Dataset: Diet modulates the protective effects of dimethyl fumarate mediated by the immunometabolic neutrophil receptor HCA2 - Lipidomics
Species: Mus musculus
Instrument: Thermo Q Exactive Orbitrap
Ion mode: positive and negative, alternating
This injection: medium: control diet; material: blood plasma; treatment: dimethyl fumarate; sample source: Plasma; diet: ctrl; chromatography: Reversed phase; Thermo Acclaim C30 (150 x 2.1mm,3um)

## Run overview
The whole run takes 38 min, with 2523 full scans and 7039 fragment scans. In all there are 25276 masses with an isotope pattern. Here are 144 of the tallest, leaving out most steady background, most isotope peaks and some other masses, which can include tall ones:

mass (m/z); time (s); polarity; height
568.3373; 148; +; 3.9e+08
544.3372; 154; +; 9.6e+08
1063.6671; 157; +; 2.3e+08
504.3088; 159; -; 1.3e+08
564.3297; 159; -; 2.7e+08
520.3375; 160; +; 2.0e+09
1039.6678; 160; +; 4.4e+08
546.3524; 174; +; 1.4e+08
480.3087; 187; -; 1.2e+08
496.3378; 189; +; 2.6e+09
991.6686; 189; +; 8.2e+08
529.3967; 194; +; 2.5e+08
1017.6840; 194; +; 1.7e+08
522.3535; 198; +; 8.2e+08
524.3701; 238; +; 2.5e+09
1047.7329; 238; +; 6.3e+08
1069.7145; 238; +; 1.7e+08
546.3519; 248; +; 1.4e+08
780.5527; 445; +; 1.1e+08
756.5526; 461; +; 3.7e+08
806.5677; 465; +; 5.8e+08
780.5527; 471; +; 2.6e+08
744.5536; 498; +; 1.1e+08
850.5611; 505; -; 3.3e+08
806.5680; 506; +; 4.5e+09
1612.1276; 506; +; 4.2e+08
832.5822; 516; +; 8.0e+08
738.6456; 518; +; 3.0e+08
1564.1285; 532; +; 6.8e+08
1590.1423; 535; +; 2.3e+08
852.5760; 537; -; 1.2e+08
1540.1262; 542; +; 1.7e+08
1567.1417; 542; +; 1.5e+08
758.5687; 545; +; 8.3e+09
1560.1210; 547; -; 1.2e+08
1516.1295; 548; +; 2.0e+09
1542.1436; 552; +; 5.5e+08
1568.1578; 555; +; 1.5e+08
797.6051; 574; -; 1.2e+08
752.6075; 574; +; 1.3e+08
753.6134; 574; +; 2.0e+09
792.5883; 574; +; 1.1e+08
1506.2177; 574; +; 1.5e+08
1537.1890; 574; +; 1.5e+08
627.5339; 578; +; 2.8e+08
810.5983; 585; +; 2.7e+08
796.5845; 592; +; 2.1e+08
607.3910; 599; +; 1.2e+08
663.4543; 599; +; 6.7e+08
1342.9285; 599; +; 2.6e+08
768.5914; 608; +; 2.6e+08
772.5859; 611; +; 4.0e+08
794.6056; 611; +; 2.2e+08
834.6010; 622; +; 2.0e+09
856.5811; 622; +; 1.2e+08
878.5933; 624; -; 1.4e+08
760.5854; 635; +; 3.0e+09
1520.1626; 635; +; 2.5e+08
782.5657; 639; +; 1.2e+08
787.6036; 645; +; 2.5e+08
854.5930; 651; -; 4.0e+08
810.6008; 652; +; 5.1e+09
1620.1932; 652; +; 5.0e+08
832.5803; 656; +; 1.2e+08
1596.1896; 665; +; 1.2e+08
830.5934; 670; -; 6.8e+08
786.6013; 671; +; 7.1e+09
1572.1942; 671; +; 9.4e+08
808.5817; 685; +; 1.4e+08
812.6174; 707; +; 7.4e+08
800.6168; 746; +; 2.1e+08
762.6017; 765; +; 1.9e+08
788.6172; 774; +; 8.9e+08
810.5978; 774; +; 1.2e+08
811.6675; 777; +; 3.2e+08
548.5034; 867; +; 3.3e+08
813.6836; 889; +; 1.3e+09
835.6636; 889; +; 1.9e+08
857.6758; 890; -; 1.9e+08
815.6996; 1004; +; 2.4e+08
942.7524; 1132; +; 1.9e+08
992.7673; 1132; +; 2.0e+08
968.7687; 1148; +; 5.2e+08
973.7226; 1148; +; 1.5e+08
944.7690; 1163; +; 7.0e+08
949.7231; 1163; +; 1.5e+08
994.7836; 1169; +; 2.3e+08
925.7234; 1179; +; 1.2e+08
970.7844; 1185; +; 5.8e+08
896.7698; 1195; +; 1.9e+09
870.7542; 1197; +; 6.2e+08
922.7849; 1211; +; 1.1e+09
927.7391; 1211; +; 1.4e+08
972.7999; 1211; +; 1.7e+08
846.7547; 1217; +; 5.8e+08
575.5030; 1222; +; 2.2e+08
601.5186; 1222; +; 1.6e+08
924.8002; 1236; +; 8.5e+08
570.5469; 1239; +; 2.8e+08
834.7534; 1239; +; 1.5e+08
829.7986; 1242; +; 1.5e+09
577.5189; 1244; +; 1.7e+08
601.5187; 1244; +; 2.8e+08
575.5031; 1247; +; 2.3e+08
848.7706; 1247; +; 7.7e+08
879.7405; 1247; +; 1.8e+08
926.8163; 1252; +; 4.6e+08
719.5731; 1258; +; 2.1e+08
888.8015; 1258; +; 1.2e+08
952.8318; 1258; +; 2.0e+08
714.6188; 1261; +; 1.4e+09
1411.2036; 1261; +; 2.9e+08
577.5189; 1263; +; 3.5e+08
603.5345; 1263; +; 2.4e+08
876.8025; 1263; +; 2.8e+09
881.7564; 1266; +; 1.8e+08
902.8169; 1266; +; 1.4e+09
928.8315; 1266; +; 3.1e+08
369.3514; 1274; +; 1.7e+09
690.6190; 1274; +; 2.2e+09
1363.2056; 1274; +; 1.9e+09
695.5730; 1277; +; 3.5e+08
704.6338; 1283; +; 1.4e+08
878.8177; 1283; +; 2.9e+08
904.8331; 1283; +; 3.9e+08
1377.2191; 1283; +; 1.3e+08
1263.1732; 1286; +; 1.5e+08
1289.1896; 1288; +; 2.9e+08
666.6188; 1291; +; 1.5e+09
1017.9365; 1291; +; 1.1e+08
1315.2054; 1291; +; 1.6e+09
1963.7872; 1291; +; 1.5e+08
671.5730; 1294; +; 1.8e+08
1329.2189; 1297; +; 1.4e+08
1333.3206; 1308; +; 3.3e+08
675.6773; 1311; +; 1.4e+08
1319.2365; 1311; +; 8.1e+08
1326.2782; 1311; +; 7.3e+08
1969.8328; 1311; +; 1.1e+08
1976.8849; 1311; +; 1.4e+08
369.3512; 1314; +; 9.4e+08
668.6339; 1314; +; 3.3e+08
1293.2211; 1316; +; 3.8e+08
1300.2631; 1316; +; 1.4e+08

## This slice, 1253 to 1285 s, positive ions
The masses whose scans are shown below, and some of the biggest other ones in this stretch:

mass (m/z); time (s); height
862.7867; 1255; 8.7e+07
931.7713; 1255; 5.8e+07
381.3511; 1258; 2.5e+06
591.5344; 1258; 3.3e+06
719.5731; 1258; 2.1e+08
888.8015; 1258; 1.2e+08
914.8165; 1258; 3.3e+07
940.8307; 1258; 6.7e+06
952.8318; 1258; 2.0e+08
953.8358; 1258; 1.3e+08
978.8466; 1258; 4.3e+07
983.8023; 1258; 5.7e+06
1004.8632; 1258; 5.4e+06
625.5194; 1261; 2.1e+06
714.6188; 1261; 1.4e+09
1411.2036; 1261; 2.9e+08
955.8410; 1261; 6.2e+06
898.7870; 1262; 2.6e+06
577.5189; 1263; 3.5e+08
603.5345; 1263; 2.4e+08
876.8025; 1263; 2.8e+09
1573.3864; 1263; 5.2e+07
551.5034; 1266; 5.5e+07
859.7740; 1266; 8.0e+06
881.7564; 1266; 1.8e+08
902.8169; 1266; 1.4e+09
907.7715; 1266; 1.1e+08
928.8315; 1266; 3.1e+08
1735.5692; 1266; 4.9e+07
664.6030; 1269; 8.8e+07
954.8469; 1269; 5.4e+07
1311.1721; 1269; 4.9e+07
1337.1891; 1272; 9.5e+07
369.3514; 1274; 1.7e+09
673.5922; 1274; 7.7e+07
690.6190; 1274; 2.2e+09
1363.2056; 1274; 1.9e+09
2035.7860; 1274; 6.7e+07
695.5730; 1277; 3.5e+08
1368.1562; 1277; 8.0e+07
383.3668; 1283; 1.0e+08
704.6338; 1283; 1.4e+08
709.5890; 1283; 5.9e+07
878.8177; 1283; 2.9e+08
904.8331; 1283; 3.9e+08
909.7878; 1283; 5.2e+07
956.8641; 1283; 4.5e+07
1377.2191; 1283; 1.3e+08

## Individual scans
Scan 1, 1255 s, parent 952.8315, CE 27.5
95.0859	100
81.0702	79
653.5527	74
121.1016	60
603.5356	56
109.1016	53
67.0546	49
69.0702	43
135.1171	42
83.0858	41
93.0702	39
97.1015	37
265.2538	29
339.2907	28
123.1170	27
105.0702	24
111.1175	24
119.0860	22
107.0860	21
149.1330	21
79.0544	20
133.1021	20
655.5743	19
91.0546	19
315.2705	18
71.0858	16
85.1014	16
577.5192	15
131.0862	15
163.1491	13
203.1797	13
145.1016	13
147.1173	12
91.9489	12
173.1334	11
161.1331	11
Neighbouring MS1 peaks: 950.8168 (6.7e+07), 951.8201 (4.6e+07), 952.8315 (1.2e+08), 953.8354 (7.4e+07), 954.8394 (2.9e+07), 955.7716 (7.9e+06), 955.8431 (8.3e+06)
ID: triacylglycerol; TG 58:6; C61H106O6; [M+NH4]+.
Peaks: 67.0546 C5H7+ | 69.0702 C5H9+ | 71.0858 C5H11+ | 79.0544 C6H7+ | 81.0702 C6H9+ | 83.0858 C6H11+ | 85.1014 C6H13+ | 91.0546 C7H7+ | 93.0702 C7H9+ | 95.0859 C7H11+ | 97.1015 C7H13+ | 105.0702 C8H9+ | 107.0860 C8H11+ | 109.1016 C8H13+ | 111.1175 C8H15+ | 119.0860 C9H11+ | 121.1016 C9H13+ | 123.1170 C9H15+ | 131.0862 C10H11+ | 133.1021 C10H13+ | 135.1171 C10H15+ | 145.1016 C11H13+ | 147.1173 C11H15+ | 149.1330 C11H17+ | 161.1331 C12H17+ | 163.1491 C12H19+ | 173.1334 C13H17+ | 203.1797 C15H23+ | 265.2538 C18H33O+ | 315.2705 C22H35O+ | 339.2907 C21H39O3+ | 577.5192 C37H69O4+ | 603.5356 C39H71O4+ | 653.5527 C43H73O4+

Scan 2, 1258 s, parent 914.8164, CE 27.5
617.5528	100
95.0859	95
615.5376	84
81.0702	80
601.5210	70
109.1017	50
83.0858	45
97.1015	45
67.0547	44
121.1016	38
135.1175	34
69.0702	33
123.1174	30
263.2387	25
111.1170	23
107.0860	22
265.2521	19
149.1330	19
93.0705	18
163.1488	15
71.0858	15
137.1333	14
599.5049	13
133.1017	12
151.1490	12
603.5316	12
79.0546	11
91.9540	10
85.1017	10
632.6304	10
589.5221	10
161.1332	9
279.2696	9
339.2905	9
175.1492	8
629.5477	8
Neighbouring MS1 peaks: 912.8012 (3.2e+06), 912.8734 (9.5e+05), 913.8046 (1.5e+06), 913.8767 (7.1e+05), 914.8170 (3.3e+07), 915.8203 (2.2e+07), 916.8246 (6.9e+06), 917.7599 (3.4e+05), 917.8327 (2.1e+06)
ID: Level 3: TG 55:4 | C58H104O6 | [M+NH4]+.
Peaks: 67.0547 C5H7+ | 69.0702 C5H9+ | 71.0858 C5H11+ | 79.0546 C6H7+ | 81.0702 C6H9+ | 83.0858 C6H11+ | 85.1017 C6H13+ | 93.0705 C7H9+ | 95.0859 C7H11+ | 97.1015 C7H13+ | 107.0860 C8H11+ | 109.1017 C8H13+ | 111.1170 C8H15+ | 121.1016 C9H13+ | 123.1174 C9H15+ | 133.1017 C10H13+ | 135.1175 C10H15+ | 137.1333 C10H17+ | 149.1330 C11H17+ | 151.1490 C11H19+ | 161.1332 C12H17+ | 163.1488 C12H19+ | 175.1492 C13H19+ | 263.2387 C18H31O+ | 265.2521 C18H33O+ | 279.2696 C19H35O+ | 339.2905 C21H39O3+ | 589.5221 C38H69O4+ | 599.5049 C39H67O4+ | 601.5210 C39H69O4+ | 615.5376 C40H71O4+ | 617.5528 C40H73O4+ | 632.6304 C46H80+•

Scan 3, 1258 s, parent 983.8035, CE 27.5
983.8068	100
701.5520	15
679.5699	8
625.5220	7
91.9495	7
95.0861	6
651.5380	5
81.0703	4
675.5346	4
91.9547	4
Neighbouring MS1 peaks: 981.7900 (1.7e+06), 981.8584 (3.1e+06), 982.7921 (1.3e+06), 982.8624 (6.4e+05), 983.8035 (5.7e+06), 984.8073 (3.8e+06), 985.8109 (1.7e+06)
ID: C63H108NaO6+; most likely C63H108O6 as [M+Na]+. No structure assigned. Class: Glycerolipids. A better scan would help confirm this.
Peaks: 81.0703 C6H9+ | 95.0861 C7H11+ | 983.8068 C63H108NaO6+ (precursor)

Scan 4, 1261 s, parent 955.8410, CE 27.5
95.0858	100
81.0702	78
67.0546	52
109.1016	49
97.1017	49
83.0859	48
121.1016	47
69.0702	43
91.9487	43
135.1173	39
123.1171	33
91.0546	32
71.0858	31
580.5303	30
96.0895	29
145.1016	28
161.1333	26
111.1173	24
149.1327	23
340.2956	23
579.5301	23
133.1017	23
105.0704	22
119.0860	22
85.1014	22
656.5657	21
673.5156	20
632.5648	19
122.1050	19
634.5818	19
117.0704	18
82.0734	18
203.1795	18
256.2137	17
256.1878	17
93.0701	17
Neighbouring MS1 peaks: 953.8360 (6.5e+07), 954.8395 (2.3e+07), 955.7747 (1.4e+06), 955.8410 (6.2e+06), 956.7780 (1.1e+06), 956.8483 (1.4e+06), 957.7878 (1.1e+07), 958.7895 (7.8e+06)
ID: Ion formula C60H111N2O6+; adduct and structure open. Another ion of the same compound would help confirm this.
Peaks: 67.0546 C5H7+ | 69.0702 C5H9+ | 71.0858 C5H11+ | 81.0702 C6H9+ | 83.0859 C6H11+ | 85.1014 C6H13+ | 91.0546 C7H7+ | 93.0701 C7H9+ | 95.0858 C7H11+ | 97.1017 C7H13+ | 105.0704 C8H9+ | 109.1016 C8H13+ | 111.1173 C8H15+ | 117.0704 C9H9+ | 119.0860 C9H11+ | 121.1016 C9H13+ | 123.1171 C9H15+ | 133.1017 C10H13+ | 135.1173 C10H15+ | 145.1016 C11H13+ | 149.1327 C11H17+ | 161.1333 C12H17+ | 203.1795 C15H23+ | 579.5301 C39H67N2O+ | 580.5303 C36H70NO4+ | 632.5648 C40H74NO4+ | 656.5657 C42H74NO4+ | 673.5156 C40H69N2O6+

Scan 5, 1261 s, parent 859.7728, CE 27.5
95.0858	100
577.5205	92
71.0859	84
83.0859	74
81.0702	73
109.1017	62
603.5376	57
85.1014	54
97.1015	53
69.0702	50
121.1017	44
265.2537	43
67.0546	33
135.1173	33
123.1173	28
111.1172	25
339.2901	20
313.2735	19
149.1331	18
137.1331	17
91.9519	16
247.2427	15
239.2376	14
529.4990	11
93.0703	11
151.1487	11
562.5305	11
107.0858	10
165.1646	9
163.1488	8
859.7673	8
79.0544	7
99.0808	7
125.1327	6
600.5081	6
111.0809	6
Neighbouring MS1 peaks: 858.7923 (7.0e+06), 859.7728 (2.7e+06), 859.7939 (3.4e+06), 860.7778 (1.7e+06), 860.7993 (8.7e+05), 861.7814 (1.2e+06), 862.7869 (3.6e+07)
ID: C55H103O6+; most likely C55H102O6 as [M+H]+. No structure assigned. Class: Glycerolipids.
Peaks: 67.0546 C5H7+ | 69.0702 C5H9+ | 71.0859 C5H11+ | 79.0544 C6H7+ | 81.0702 C6H9+ | 83.0859 C6H11+ | 85.1014 C6H13+ | 93.0703 C7H9+ | 95.0858 C7H11+ | 97.1015 C7H13+ | 99.0808 C6H11O+ | 107.0858 C8H11+ | 109.1017 C8H13+ | 111.0809 C7H11O+ | 111.1172 C8H15+ | 121.1017 C9H13+ | 123.1173 C9H15+ | 125.1327 C9H17+ | 135.1173 C10H15+ | 137.1331 C10H17+ | 149.1331 C11H17+ | 151.1487 C11H19+ | 163.1488 C12H19+ | 165.1646 C12H21+ | 239.2376 C16H31O+ | 247.2427 C18H31+ | 265.2537 C18H33O+ | 313.2735 C19H37O3+ | 339.2901 C21H39O3+ | 529.4990 C36H65O2+ | 577.5205 C37H69O4+ | 603.5376 C39H71O4+

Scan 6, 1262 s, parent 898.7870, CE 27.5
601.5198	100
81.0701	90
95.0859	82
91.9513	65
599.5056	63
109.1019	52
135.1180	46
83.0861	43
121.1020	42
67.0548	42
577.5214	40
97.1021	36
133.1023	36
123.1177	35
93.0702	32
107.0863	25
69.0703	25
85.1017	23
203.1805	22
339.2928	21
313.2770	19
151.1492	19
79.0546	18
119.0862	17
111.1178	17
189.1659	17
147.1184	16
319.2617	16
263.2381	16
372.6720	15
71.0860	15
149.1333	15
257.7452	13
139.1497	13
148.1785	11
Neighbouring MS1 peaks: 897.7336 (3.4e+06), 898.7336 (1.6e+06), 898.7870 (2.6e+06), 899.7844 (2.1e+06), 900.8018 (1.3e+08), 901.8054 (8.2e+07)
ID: Ion formula C57H104NO6+; adduct and structure open. Class: Glycerolipids.
Peaks: 67.0548 C5H7+ | 69.0703 C5H9+ | 71.0860 C5H11+ | 79.0546 C6H7+ | 81.0701 C6H9+ | 83.0861 C6H11+ | 85.1017 C6H13+ | 93.0702 C7H9+ | 95.0859 C7H11+ | 97.1021 C7H13+ | 107.0863 C8H11+ | 109.1019 C8H13+ | 111.1178 C8H15+ | 119.0862 C9H11+ | 121.1020 C9H13+ | 123.1177 C9H15+ | 133.1023 C10H13+ | 135.1180 C10H15+ | 147.1184 C11H15+ | 149.1333 C11H17+ | 151.1492 C11H19+ | 203.1805 C15H23+ | 263.2381 C18H31O+ | 577.5214 C37H69O4+ | 599.5056 C39H67O4+ | 601.5198 C39H69O4+

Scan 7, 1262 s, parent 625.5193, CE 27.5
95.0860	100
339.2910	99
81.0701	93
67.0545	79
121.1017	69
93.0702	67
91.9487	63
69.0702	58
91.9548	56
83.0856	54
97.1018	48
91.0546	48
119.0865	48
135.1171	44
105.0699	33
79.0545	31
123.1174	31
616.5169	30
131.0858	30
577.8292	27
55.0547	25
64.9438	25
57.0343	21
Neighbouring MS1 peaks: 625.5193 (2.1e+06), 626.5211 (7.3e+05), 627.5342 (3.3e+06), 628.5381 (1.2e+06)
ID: C41H69O4+; most likely C41H70O5 as [M+H-H2O]+. No structure assigned. Class: Glycerolipids.
Peaks: 55.0547 C4H7+ | 57.0343 C3H5O+ | 67.0545 C5H7+ | 69.0702 C5H9+ | 79.0545 C6H7+ | 81.0701 C6H9+ | 83.0856 C6H11+ | 91.0546 C7H7+ | 93.0702 C7H9+ | 95.0860 C7H11+ | 97.1018 C7H13+ | 105.0699 C8H9+ | 119.0865 C9H11+ | 121.1017 C9H13+ | 123.1174 C9H15+ | 131.0858 C10H11+ | 135.1171 C10H15+ | 339.2910 C21H39O3+

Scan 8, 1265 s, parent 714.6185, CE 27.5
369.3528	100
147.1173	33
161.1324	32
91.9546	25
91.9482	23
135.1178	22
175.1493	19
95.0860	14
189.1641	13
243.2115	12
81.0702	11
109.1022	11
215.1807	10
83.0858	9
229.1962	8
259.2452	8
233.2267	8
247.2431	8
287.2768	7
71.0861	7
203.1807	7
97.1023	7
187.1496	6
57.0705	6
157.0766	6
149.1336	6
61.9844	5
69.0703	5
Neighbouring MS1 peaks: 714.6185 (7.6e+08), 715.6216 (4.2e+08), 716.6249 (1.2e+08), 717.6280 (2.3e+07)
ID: Lipid: CE 22:6 (C49H76O2, [M+NH4]+).
Peaks: 57.0705 C4H9+ | 69.0703 C5H9+ | 71.0861 C5H11+ | 81.0702 C6H9+ | 83.0858 C6H11+ | 95.0860 C7H11+ | 97.1023 C7H13+ | 109.1022 C8H13+ | 135.1178 C10H15+ | 147.1173 C11H15+ | 149.1336 C11H17+ | 161.1324 C12H17+ | 175.1493 C13H19+ | 187.1496 C14H19+ | 189.1641 C14H21+ | 203.1807 C15H23+ | 215.1807 C16H23+ | 229.1962 C17H25+ | 233.2267 C17H29+ | 243.2115 C18H27+ | 247.2431 C18H31+ | 369.3528 C27H45+

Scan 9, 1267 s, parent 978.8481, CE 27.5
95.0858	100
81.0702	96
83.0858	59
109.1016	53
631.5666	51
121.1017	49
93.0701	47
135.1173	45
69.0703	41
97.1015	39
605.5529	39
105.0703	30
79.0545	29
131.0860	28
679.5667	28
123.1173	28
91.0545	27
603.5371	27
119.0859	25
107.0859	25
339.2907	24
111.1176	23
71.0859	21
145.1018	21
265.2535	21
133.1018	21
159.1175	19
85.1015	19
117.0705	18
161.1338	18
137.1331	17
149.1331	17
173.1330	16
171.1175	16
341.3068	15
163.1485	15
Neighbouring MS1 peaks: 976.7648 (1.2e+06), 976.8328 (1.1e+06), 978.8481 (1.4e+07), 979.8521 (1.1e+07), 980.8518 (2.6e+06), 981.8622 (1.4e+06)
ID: Appears at about the same time as scan 3, and together they fit one molecule, C63H108O6, as [M+Na]+ there and [M+NH4]+ here. [M+NH4]+ of TG 60:7, C63H108O6 (rule-based lipid annotation). Only the total of carbons and double bonds is known.
Peaks: 69.0703 C5H9+ | 71.0859 C5H11+ | 79.0545 C6H7+ | 81.0702 C6H9+ | 83.0858 C6H11+ | 85.1015 C6H13+ | 91.0545 C7H7+ | 93.0701 C7H9+ | 95.0858 C7H11+ | 97.1015 C7H13+ | 105.0703 C8H9+ | 107.0859 C8H11+ | 109.1016 C8H13+ | 111.1176 C8H15+ | 117.0705 C9H9+ | 119.0859 C9H11+ | 121.1017 C9H13+ | 123.1173 C9H15+ | 131.0860 C10H11+ | 133.1018 C10H13+ | 135.1173 C10H15+ | 137.1331 C10H17+ | 145.1018 C11H13+ | 149.1331 C11H17+ | 159.1175 C12H15+ | 161.1338 C12H17+ | 163.1485 C12H19+ | 171.1175 C13H15+ | 173.1330 C13H17+ | 265.2535 C18H33O+ | 339.2907 C21H39O3+ | 341.3068 C21H41O3+ | 603.5371 C39H71O4+ | 605.5529 C39H73O4+ | 631.5666 C41H75O4+ | 679.5667 C45H75O4+

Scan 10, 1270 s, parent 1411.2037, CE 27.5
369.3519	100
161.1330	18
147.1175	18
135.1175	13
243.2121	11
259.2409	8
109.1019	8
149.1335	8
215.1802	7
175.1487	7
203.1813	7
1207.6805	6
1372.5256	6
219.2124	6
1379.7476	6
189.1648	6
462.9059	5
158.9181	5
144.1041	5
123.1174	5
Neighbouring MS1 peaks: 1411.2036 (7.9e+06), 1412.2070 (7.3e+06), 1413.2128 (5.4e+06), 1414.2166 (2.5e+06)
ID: Elutes with scan 8, and together they fit one molecule, C49H76O2, as [M+NH4]+ there and [2M+NH4]+ here. Likely the lipid CE 22:6 (C49H76O2, [2M+NH4]+). Another ion of the same compound would help confirm this.
Peaks: 109.1019 C8H13+ | 123.1174 C9H15+ | 135.1175 C10H15+ | 147.1175 C11H15+ | 149.1335 C11H17+ | 161.1330 C12H17+ | 175.1487 C13H19+ | 189.1648 C14H21+ | 203.1813 C15H23+ | 215.1802 C16H23+ | 219.2124 C16H27+ | 243.2121 C18H27+ | 369.3519 C27H45+

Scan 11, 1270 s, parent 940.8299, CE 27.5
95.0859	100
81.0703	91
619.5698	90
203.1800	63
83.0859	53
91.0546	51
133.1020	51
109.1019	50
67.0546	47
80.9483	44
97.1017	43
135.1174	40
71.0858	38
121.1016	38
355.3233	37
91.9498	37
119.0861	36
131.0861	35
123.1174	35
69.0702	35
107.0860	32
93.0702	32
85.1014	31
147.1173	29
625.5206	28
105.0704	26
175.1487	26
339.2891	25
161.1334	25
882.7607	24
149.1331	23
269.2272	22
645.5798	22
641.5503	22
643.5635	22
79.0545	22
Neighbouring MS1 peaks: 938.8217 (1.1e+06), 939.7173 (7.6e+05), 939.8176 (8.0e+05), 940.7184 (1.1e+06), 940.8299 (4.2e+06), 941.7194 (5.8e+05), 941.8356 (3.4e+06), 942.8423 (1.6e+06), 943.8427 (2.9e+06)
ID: Ion formula C60H110NO6+; adduct and structure open. Class: Glycerolipids.
Peaks: 67.0546 C5H7+ | 69.0702 C5H9+ | 71.0858 C5H11+ | 79.0545 C6H7+ | 81.0703 C6H9+ | 83.0859 C6H11+ | 85.1014 C6H13+ | 91.0546 C7H7+ | 93.0702 C7H9+ | 95.0859 C7H11+ | 97.1017 C7H13+ | 105.0704 C8H9+ | 107.0860 C8H11+ | 109.1019 C8H13+ | 119.0861 C9H11+ | 121.1016 C9H13+ | 123.1174 C9H15+ | 131.0861 C10H11+ | 133.1020 C10H13+ | 135.1174 C10H15+ | 147.1173 C11H15+ | 149.1331 C11H17+ | 161.1334 C12H17+ | 175.1487 C13H19+ | 203.1800 C15H23+ | 269.2272 C20H29+ | 339.2891 C21H39O3+ | 355.3233 C22H43O3+ | 619.5698 C40H75O4+ | 625.5206 C41H69O4+ | 641.5503 C42H73O4+ | 645.5798 C42H77O4+ | 882.7607 C56H100NO6+

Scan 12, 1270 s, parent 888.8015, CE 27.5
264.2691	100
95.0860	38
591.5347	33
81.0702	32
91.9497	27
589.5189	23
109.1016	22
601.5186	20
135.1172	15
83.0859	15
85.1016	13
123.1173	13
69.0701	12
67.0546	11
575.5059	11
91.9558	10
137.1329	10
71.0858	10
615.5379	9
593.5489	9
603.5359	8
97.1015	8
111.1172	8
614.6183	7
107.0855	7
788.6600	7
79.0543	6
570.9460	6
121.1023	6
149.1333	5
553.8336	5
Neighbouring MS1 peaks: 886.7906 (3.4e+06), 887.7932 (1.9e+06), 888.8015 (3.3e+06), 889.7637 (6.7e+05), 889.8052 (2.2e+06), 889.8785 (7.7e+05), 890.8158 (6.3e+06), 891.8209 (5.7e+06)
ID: Ion formula C56H106NO6+; adduct and structure open. Class: Glycerolipids.
Peaks: 67.0546 C5H7+ | 69.0701 C5H9+ | 71.0858 C5H11+ | 79.0543 C6H7+ | 81.0702 C6H9+ | 83.0859 C6H11+ | 85.1016 C6H13+ | 95.0860 C7H11+ | 97.1015 C7H13+ | 107.0855 C8H11+ | 109.1016 C8H13+ | 111.1172 C8H15+ | 121.1023 C9H13+ | 123.1173 C9H15+ | 135.1172 C10H15+ | 137.1329 C10H17+ | 149.1333 C11H17+ | 264.2691 C18H34N+ | 575.5059 C37H67O4+ | 589.5189 C38H69O4+ | 591.5347 C38H71O4+ | 593.5489 C38H73O4+ | 601.5186 C39H69O4+ | 603.5359 C39H71O4+ | 615.5379 C40H71O4+

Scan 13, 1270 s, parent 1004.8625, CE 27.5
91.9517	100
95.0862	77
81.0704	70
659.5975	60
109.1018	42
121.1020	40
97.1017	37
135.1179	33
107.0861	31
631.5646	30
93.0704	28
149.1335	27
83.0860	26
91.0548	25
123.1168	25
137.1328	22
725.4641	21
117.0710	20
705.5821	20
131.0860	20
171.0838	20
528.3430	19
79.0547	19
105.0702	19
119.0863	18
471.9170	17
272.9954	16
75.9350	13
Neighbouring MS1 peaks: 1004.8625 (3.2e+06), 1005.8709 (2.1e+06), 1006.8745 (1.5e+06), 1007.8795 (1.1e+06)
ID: Ion formula C65H114NO6+; adduct and structure open.
Peaks: 79.0547 C6H7+ | 81.0704 C6H9+ | 83.0860 C6H11+ | 91.0548 C7H7+ | 93.0704 C7H9+ | 95.0862 C7H11+ | 97.1017 C7H13+ | 105.0702 C8H9+ | 107.0861 C8H11+ | 109.1018 C8H13+ | 117.0710 C9H9+ | 119.0863 C9H11+ | 121.1020 C9H13+ | 123.1168 C9H15+ | 131.0860 C10H11+ | 135.1179 C10H15+ | 137.1328 C10H17+ | 149.1335 C11H17+ | 631.5646 C41H75O4+ | 659.5975 C43H79O4+ | 705.5821 C47H77O4+

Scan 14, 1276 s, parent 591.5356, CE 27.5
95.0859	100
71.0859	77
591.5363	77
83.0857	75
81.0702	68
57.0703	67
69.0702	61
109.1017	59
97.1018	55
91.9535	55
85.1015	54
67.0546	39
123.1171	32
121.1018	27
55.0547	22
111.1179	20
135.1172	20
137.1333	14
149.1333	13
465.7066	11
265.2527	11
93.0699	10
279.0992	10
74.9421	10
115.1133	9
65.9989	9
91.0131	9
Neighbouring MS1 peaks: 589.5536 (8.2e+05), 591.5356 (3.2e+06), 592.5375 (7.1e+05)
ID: Appears at about the same time as scan 12, which has this ion among its fragments, so it may be a piece broken off in the ion source. Going by this scan only: Ion formula C38H71O4+; adduct and structure open. Class: Glycerolipids.
Peaks: 55.0547 C4H7+ | 57.0703 C4H9+ | 67.0546 C5H7+ | 69.0702 C5H9+ | 71.0859 C5H11+ | 81.0702 C6H9+ | 83.0857 C6H11+ | 85.1015 C6H13+ | 93.0699 C7H9+ | 95.0859 C7H11+ | 97.1018 C7H13+ | 109.1017 C8H13+ | 111.1179 C8H15+ | 121.1018 C9H13+ | 123.1171 C9H15+ | 135.1172 C10H15+ | 137.1333 C10H17+ | 149.1333 C11H17+ | 265.2527 C18H33O+ | 591.5363 C38H71O4+ (precursor)

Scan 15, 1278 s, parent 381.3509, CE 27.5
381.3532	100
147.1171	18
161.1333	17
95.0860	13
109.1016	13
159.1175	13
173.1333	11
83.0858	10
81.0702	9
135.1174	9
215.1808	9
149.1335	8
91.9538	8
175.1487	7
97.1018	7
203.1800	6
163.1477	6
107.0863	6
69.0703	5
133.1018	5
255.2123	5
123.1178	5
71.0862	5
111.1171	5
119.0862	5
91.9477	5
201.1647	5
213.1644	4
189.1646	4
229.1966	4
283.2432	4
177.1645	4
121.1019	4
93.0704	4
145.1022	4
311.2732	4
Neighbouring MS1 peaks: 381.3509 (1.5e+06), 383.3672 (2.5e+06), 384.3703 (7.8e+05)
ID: Ion formula C28H45+; adduct and structure open. Class: Steroids and steroid derivatives.
Ranked candidates for C28H46O [M+H-H2O]+: 24-Methylenecholesterol, C=C(CCC(C)C1CCC2C3CC=C4CC(O)CCC4(C)C3CCC12C)C(C)C (0.12) | something else (0.88)
Peaks: 69.0703 C5H9+ | 71.0862 C5H11+ | 81.0702 C6H9+ | 83.0858 C6H11+ | 93.0704 C7H9+ | 95.0860 C7H11+ | 97.1018 C7H13+ | 107.0863 C8H11+ | 109.1016 C8H13+ | 111.1171 C8H15+ | 119.0862 C9H11+ | 121.1019 C9H13+ | 123.1178 C9H15+ | 133.1018 C10H13+ | 135.1174 C10H15+ | 145.1022 C11H13+ | 147.1171 C11H15+ | 149.1335 C11H17+ | 159.1175 C12H15+ | 161.1333 C12H17+ | 163.1477 C12H19+ | 173.1333 C13H17+ | 175.1487 C13H19+ | 177.1645 C13H21+ | 189.1646 C14H21+ | 201.1647 C15H21+ | 203.1800 C15H23+ | 213.1644 C16H21+ | 215.1808 C16H23+ | 229.1966 C17H25+ | 255.2123 C19H27+ | 283.2432 C21H31+ | 311.2732 C23H35+ | 381.3532 C28H45+ (precursor)

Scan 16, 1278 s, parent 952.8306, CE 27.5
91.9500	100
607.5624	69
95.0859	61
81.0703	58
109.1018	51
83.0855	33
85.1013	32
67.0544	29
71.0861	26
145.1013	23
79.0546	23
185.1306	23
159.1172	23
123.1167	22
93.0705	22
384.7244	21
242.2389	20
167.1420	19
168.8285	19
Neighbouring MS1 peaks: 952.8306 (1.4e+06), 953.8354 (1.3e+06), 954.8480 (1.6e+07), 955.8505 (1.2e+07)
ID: Ion formula C61H110NO6+; adduct and structure open. Class: Glycerolipids. A better scan would help confirm this.
Peaks: 67.0544 C5H7+ | 71.0861 C5H11+ | 79.0546 C6H7+ | 81.0703 C6H9+ | 83.0855 C6H11+ | 85.1013 C6H13+ | 93.0705 C7H9+ | 95.0859 C7H11+ | 109.1018 C8H13+ | 123.1167 C9H15+ | 145.1013 C11H13+ | 159.1172 C12H15+

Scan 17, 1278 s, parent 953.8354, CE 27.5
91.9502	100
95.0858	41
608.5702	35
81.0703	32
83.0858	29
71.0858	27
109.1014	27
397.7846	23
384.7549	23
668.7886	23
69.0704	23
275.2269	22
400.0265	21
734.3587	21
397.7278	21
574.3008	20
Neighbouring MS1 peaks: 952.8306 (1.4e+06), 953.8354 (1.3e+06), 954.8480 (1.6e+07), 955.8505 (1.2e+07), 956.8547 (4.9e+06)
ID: Ion formula C61H110NO6+; adduct and structure open. What was isolated is the M+1 isotope of that ion.

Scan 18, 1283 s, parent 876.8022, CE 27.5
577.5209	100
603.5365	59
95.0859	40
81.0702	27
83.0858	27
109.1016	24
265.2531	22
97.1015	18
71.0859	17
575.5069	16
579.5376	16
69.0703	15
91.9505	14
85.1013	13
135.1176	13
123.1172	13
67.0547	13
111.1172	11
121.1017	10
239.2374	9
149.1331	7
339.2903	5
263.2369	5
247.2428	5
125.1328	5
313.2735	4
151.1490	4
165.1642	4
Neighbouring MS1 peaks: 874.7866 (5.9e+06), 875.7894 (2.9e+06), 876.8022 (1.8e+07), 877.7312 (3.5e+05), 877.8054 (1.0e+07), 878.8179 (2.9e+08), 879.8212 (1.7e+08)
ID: This mass peaks at the same time as that of scan 5, and the two masses fit one molecule, C55H102O6, as [M+H]+ there and [M+NH4]+ here. Level 3: TG 52:2 | C55H102O6 | [M+NH4]+.
Peaks: 67.0547 C5H7+ | 69.0703 C5H9+ | 71.0859 C5H11+ | 81.0702 C6H9+ | 83.0858 C6H11+ | 85.1013 C6H13+ | 95.0859 C7H11+ | 97.1015 C7H13+ | 109.1016 C8H13+ | 111.1172 C8H15+ | 121.1017 C9H13+ | 123.1172 C9H15+ | 125.1328 C9H17+ | 135.1176 C10H15+ | 149.1331 C11H17+ | 151.1490 C11H19+ | 165.1642 C12H21+ | 239.2374 C16H31O+ | 247.2428 C18H31+ | 263.2369 C18H31O+ | 265.2531 C18H33O+ | 313.2735 C19H37O3+ | 339.2903 C21H39O3+ | 575.5069 C37H67O4+ | 577.5209 C37H69O4+ | 579.5376 C37H71O4+ | 603.5365 C39H71O4+

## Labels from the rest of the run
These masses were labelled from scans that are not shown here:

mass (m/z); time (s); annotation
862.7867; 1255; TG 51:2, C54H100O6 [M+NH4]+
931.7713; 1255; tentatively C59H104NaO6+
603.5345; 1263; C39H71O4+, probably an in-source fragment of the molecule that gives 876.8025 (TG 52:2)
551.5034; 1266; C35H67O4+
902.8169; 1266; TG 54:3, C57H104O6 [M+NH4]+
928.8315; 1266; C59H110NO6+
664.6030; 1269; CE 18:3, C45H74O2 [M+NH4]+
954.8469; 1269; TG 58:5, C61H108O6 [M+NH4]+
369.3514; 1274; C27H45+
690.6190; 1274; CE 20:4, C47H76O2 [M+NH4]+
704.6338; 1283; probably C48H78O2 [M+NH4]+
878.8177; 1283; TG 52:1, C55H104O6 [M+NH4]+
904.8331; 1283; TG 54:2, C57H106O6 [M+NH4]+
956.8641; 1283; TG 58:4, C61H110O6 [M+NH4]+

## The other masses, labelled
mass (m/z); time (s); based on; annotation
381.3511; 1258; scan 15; C28H45+
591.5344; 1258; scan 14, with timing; C38H71O4+, probably an in-source fragment of the molecule that gives 888.8015 (C56H106NO6+)
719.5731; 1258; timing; probably [M+Na]+ of the molecule that gives 714.6188 (CE 22:6)
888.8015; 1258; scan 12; C56H106NO6+
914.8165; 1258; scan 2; TG 55:4, C58H104O6 [M+NH4]+
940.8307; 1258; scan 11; C60H110NO6+
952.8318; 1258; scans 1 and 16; TG 58:6, C61H106O6 [M+NH4]+
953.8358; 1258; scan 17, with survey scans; probably an isotope peak of 952.8318
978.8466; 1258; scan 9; TG 60:7, C63H108O6 [M+NH4]+
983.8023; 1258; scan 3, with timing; probably [M+Na]+ of the molecule that gives 978.8466 (TG 60:7)
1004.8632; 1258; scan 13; C65H114NO6+
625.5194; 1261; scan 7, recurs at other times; probably C41H70O5 [M+H-H2O]+ (perhaps background, or a peak's tail)
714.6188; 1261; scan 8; CE 22:6, C49H76O2 [M+NH4]+
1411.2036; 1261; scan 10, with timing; probably [2M+NH4]+ of the molecule that gives 714.6188 (CE 22:6)
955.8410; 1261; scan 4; probably C60H111N2O6+
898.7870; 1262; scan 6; C57H104NO6+
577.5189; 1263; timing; probably an in-source fragment of the molecule that gives 876.8025 (TG 52:2)
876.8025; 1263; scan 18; TG 52:2, C55H102O6 [M+NH4]+
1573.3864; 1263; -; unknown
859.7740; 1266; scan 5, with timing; probably [M+H]+ of the molecule that gives 876.8025 (TG 52:2)
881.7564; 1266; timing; probably [M+Na]+ of the molecule that gives 876.8025 (TG 52:2)
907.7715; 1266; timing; probably [M+Na]+ of the molecule that gives 902.8169 (TG 54:3)
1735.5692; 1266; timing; probably [2M+NH4]+ of the molecule that gives 876.8025 (TG 52:2)
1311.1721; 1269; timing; probably [2M+NH4]+ of the molecule that gives 664.6030 (CE 18:3)
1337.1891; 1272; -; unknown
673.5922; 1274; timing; probably [M+H]+ of the molecule that gives 690.6190 (CE 20:4)
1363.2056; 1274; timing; probably [2M+NH4]+ of the molecule that gives 690.6190 (CE 20:4)
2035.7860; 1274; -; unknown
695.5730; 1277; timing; probably [M+Na]+ of the molecule that gives 690.6190 (CE 20:4)
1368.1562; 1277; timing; probably [2M+Na]+ of the molecule that gives 690.6190 (CE 20:4)
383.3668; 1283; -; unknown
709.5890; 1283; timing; probably [M+Na]+ of the molecule that gives 704.6338 (C48H78O2)
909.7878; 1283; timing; probably [M+Na]+ of the molecule that gives 904.8331 (TG 54:2)
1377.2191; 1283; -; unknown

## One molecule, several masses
- At 1258 s, 2 masses probably come from one molecule, TG 60:7 (C63H108O6): 978.8466 [M+NH4]+ and 983.8023 [M+Na]+.
- At 1261 s, 3 masses probably come from one molecule, CE 22:6 (C49H76O2): 714.6188 [M+NH4]+, 719.5731 [M+Na]+ and 1411.2036 [2M+NH4]+.
- At 1263 s, 6 masses probably come from one molecule, TG 52:2 (C55H102O6): 876.8025 [M+NH4]+, 859.7740 [M+H]+, 881.7564 [M+Na]+, 1735.5692 [2M+NH4]+, 577.5189 fragment and 603.5345 fragment.
- At 1266 s, 2 masses probably come from one molecule, TG 54:3 (C57H104O6): 902.8169 [M+NH4]+ and 907.7715 [M+Na]+.
- At 1269 s, 2 masses probably come from one molecule, CE 18:3 (C45H74O2): 664.6030 [M+NH4]+ and 1311.1721 [2M+NH4]+.
- At 1274 s, 5 masses probably come from one molecule, CE 20:4 (C47H76O2): 690.6190 [M+NH4]+, 673.5922 [M+H]+, 695.5730 [M+Na]+, 1368.1562 [2M+Na]+ and 1363.2056 [2M+NH4]+.
- At 1283 s, 2 masses probably come from one molecule, TG 54:2 (C57H106O6): 904.8331 [M+NH4]+ and 909.7878 [M+Na]+.
- At 1283 s, 2 masses probably come from one molecule, C48H78O2: 704.6338 [M+NH4]+ and 709.5890 [M+Na]+.